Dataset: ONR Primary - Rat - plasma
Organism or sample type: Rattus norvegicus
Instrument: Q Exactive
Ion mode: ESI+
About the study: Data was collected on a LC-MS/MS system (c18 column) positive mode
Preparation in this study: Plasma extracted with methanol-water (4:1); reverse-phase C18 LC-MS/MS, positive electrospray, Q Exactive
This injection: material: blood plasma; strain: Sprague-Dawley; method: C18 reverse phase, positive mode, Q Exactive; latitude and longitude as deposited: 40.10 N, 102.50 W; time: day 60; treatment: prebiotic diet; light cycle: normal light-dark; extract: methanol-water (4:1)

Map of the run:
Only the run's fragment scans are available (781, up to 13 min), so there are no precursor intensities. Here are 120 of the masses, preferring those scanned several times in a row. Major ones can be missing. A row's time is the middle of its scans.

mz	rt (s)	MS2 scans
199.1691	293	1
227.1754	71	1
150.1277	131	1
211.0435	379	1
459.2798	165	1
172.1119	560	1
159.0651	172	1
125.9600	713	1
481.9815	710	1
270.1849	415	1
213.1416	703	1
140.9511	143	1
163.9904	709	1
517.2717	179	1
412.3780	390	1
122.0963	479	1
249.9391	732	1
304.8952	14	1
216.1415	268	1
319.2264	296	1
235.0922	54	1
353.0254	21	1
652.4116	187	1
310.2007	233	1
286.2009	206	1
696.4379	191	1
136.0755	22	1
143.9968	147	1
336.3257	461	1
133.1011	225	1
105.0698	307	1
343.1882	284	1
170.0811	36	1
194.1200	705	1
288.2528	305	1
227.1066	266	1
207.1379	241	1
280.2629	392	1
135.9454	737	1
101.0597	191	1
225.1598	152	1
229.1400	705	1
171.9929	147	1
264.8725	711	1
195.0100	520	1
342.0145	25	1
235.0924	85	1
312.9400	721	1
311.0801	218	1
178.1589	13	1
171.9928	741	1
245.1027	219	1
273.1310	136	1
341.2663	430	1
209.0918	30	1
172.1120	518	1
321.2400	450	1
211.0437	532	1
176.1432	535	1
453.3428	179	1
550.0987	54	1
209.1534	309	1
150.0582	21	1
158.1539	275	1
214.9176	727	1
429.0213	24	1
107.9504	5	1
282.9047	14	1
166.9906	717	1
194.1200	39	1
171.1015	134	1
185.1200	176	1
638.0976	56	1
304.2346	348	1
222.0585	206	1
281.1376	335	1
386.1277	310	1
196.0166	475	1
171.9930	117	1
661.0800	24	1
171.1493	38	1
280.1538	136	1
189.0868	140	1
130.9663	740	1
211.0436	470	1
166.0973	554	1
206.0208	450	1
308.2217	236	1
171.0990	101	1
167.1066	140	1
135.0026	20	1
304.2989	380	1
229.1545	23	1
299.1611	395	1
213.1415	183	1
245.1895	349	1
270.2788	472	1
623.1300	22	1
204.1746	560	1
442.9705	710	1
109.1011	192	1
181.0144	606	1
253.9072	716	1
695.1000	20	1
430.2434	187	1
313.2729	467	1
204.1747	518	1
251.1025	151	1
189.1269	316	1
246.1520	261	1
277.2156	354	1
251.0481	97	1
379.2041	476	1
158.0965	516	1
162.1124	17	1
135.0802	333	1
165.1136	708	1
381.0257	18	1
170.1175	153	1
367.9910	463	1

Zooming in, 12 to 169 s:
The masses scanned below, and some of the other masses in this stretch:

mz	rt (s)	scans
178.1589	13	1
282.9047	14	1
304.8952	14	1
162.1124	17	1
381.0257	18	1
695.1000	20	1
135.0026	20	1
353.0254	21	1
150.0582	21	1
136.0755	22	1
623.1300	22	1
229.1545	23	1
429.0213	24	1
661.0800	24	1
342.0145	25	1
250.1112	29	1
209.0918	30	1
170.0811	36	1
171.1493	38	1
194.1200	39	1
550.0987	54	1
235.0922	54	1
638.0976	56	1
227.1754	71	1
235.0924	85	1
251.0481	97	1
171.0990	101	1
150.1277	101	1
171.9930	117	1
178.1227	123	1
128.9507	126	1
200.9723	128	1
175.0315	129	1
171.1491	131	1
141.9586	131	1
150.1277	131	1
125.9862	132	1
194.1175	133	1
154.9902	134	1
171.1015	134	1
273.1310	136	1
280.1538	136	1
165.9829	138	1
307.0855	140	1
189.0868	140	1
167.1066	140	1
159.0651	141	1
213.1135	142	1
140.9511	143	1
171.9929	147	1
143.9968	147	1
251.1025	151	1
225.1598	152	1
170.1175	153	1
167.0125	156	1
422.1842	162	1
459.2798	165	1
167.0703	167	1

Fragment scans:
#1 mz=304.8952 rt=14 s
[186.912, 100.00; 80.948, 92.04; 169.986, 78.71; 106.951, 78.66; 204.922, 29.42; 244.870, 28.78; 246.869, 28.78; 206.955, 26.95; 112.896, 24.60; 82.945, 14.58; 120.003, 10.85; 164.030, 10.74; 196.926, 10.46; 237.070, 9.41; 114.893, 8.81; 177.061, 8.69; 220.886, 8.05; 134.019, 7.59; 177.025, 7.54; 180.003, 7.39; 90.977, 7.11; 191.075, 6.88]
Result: Reads as inorganic or metal-containing ion.

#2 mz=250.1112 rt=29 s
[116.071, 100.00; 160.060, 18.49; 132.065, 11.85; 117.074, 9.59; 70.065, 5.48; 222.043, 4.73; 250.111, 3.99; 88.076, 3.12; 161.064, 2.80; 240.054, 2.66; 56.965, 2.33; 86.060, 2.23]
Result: Best ion formula, uncertain: C9H17N2O6+. What was isolated is the M+1 isotope of that ion.

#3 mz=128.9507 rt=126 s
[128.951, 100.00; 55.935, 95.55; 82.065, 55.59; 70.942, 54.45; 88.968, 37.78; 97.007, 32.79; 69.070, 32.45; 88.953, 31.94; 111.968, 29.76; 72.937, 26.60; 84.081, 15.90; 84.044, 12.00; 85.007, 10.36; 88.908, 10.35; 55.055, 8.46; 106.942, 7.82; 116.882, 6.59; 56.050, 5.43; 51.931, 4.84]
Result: Reads as iron adduct ion (FeC2H3NO2+).

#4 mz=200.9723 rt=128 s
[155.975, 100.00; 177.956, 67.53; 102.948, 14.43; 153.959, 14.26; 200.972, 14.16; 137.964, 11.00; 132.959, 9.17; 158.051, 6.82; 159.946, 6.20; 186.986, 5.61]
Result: Reads as inorganic or metal-containing ion.

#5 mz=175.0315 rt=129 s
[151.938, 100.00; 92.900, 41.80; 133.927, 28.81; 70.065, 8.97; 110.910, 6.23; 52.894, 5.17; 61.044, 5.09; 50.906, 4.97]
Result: Reads as inorganic or metal-containing ion.

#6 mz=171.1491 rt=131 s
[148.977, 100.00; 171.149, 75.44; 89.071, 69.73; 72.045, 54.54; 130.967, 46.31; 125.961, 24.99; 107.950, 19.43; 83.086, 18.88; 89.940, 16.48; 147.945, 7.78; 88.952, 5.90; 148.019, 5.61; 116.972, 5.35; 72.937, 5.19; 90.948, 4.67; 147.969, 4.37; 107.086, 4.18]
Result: Best ion formula, uncertain: C9H19N2O+.

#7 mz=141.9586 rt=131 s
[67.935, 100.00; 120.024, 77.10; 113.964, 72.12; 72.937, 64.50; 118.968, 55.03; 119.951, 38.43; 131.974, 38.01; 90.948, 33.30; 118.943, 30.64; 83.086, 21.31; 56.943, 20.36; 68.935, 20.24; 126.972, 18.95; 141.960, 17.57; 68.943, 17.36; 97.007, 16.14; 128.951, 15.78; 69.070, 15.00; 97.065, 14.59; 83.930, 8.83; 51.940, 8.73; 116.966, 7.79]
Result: Reads as inorganic or metal-containing ion.

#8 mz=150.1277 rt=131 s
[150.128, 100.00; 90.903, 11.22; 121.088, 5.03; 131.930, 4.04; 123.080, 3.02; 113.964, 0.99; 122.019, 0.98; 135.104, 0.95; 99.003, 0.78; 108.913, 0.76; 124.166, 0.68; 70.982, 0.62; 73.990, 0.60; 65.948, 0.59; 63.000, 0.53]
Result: The ion is C10H16N+.

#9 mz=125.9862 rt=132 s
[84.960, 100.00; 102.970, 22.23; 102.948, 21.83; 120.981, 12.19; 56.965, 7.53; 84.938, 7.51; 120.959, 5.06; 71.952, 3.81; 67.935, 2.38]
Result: Reads as inorganic or metal-containing ion.

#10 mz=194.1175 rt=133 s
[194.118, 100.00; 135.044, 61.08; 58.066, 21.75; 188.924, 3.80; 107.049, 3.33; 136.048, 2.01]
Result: [M]+ of C11H16NO2; a weak lead is (4-carboxyphenyl)methyl-trimethylazanium, C[N+](C)(C)Cc1ccc(C(=O)O)cc1 or something close to it.
Peak formulas, by exact mass:
- 58.066 = C3H8N+
- 107.049 = C7H7O+ (C4H9NO lost)
- 135.044 = C8H7O2+ (C3H9N lost)
- 194.118 = C11H16NO2+ precursor
Ranked candidates for C11H16NO2 [M]+:
- (4-carboxyphenyl)methyl-trimethylazanium, C[N+](C)(C)Cc1ccc(C(=O)O)cc1 41%
- (3-carboxyphenyl)methyl-trimethylazanium, C[N+](C)(C)Cc1cccc(C(=O)O)c1 6%
- none of these 53%

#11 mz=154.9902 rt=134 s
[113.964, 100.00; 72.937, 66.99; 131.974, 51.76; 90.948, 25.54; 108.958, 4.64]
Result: Reads as inorganic or metal-containing ion.

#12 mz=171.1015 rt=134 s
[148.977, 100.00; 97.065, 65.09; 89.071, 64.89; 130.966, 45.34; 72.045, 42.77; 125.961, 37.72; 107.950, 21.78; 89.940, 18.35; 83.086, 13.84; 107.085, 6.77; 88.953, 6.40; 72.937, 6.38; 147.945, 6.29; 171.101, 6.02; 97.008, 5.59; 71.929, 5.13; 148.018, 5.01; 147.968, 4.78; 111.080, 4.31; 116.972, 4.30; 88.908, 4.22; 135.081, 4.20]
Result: The ion is C9H15O3+. A better scan would help confirm this. Some main peaks are unassigned, so the spectrum may be mixed.

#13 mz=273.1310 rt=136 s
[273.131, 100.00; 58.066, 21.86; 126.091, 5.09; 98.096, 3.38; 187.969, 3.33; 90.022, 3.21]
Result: No formula scored well. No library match.

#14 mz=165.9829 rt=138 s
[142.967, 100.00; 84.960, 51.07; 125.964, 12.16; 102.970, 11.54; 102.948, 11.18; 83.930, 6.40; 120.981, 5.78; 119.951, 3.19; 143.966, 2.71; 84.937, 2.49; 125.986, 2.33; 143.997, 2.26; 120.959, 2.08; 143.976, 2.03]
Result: Reads as inorganic or metal-containing ion.

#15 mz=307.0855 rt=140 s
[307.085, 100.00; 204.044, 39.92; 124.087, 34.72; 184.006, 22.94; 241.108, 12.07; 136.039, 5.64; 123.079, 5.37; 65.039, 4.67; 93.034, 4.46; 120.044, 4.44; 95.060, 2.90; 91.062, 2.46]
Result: [M+H]+ of C13H14N4O3S, probably Cc1cc(C)nc(NS(=O)(=O)c2ccc(NC=O)cc2)n1. Likely class: Benzene and substituted derivatives.
Peak formulas, by exact mass:
- 65.039 = C5H5+
- 93.034 = C6H5O+
- 95.060 = C5H7N2+
- 120.044 = C7H6NO+ from *c1ccc(NC=O)cc1
- 124.087 = C6H10N3+ from *Nc1nc(C)cc(C)n1
- 136.039 = C7H6NO2+
- 184.006 = C7H6NO3S+ from *S(=O)(=O)c1ccc(NC=O)cc1
- 204.044 = C6H10N3O3S+
- 241.108 = C13H13N4O+ (H2O2S lost)
- 307.085 = C13H15N4O3S+ precursor
Ranked candidates for C13H14N4O3S [M+H]+:
- Cc1cc(C)nc(NS(=O)(=O)c2ccc(NC=O)cc2)n1 72%
- none of these 28%

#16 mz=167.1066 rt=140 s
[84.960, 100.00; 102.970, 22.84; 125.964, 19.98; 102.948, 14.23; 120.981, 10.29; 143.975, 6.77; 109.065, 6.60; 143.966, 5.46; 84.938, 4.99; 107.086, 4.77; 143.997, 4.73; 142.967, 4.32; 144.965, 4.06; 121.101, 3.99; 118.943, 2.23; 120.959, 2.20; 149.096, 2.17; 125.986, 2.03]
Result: Best ion formula, uncertain: C10H15O2+. The call may need more than this one scan. Some main peaks are unassigned, so the spectrum may be mixed.

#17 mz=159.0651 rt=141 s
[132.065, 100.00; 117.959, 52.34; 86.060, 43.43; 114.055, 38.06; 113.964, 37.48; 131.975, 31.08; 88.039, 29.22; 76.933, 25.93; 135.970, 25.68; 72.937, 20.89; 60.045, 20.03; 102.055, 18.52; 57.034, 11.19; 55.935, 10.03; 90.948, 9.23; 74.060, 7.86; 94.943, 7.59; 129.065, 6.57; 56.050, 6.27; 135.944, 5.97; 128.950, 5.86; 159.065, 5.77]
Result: Reads as inorganic or metal-containing ion. A better scan would help confirm this.

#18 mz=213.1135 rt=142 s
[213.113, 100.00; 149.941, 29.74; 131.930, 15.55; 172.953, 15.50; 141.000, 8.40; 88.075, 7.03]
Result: Reads as inorganic or metal-containing ion. A better scan would help confirm this.

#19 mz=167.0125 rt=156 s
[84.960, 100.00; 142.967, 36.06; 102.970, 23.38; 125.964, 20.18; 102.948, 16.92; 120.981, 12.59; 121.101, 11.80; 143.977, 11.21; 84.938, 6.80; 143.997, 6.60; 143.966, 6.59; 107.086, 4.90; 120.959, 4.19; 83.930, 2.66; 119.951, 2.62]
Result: Reads as inorganic or metal-containing ion.

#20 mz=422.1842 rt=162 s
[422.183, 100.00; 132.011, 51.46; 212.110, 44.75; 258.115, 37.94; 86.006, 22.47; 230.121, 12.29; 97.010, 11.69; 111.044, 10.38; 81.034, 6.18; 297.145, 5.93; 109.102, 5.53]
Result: Ranked ion formulas (unconfirmed): C18H32NO8S+, score 0.87. If C18H32NO8S+: fragments: 258.115 C12H20NO3S+, 230.121 C11H20NO2S+, 212.110 C11H18NOS+, 111.044 C6H7O2+, 109.102 C8H13+, 97.010 C5H5S+, 81.034 C5H5O+. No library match.

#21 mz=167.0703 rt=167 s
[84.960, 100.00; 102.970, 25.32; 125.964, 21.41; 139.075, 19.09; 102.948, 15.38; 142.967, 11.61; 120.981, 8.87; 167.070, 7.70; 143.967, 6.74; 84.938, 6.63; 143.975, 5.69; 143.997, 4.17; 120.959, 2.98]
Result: Ion C9H11O3+, likely [M+H]+ of C9H10O3; structure open. Some main peaks are unassigned, so the spectrum may be mixed.

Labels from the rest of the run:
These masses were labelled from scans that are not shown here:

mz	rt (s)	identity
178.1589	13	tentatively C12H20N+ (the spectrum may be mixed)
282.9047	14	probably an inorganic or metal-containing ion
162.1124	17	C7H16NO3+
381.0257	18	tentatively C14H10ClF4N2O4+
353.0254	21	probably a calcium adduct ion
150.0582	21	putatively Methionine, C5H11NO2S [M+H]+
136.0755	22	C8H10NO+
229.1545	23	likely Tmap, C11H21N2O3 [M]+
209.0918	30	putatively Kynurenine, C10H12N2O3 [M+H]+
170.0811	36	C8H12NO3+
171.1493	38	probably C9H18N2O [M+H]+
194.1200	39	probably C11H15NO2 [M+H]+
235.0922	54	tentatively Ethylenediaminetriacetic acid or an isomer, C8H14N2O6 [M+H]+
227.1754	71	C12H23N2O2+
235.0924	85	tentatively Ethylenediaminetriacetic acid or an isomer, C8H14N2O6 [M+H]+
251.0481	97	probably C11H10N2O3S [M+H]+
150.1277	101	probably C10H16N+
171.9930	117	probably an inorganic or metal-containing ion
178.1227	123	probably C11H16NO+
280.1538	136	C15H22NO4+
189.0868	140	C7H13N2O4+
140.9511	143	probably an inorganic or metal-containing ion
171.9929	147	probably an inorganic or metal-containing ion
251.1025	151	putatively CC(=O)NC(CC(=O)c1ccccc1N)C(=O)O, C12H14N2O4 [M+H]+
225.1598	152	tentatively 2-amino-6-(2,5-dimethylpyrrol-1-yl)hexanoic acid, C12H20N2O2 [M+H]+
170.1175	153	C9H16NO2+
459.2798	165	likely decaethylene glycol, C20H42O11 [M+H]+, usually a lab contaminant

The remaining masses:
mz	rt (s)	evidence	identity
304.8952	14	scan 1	probably an inorganic or metal-containing ion
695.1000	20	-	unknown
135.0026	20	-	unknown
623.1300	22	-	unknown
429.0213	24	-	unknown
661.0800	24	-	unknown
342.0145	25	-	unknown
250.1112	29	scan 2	perhaps an isotope peak of C9H17N2O6+
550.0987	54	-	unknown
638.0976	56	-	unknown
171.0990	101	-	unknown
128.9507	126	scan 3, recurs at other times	probably an iron adduct ion (perhaps background, or a peak's tail)
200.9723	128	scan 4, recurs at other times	probably an inorganic or metal-containing ion (perhaps background, or a peak's tail)
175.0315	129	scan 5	probably an inorganic or metal-containing ion
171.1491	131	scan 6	tentatively C9H19N2O+
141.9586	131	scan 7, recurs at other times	probably an inorganic or metal-containing ion (perhaps background, or a peak's tail)
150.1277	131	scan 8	probably C10H16N+
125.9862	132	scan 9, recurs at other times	probably an inorganic or metal-containing ion (perhaps background, or a peak's tail)
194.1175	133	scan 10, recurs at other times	tentatively (4-carboxyphenyl)methyl-trimethylazanium or an isomer, C11H16NO2 [M]+, usually a lab contaminant (perhaps background, or a peak's tail)
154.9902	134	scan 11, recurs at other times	probably an inorganic or metal-containing ion (perhaps background, or a peak's tail)
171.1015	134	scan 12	probably C9H15O3+ (the spectrum may be mixed)
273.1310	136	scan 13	unknown
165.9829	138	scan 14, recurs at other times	probably an inorganic or metal-containing ion (perhaps background, or a peak's tail)
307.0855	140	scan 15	likely Cc1cc(C)nc(NS(=O)(=O)c2ccc(NC=O)cc2)n1, C13H14N4O3S [M+H]+
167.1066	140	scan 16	tentatively C10H15O2+ (the spectrum may be mixed)
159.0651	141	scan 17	probably an inorganic or metal-containing ion
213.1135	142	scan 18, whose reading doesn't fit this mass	unknown
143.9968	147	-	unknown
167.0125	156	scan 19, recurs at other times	probably an inorganic or metal-containing ion (perhaps background, or a peak's tail)
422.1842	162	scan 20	unknown
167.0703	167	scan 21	probably C9H10O3 [M+H]+ (the spectrum may be mixed)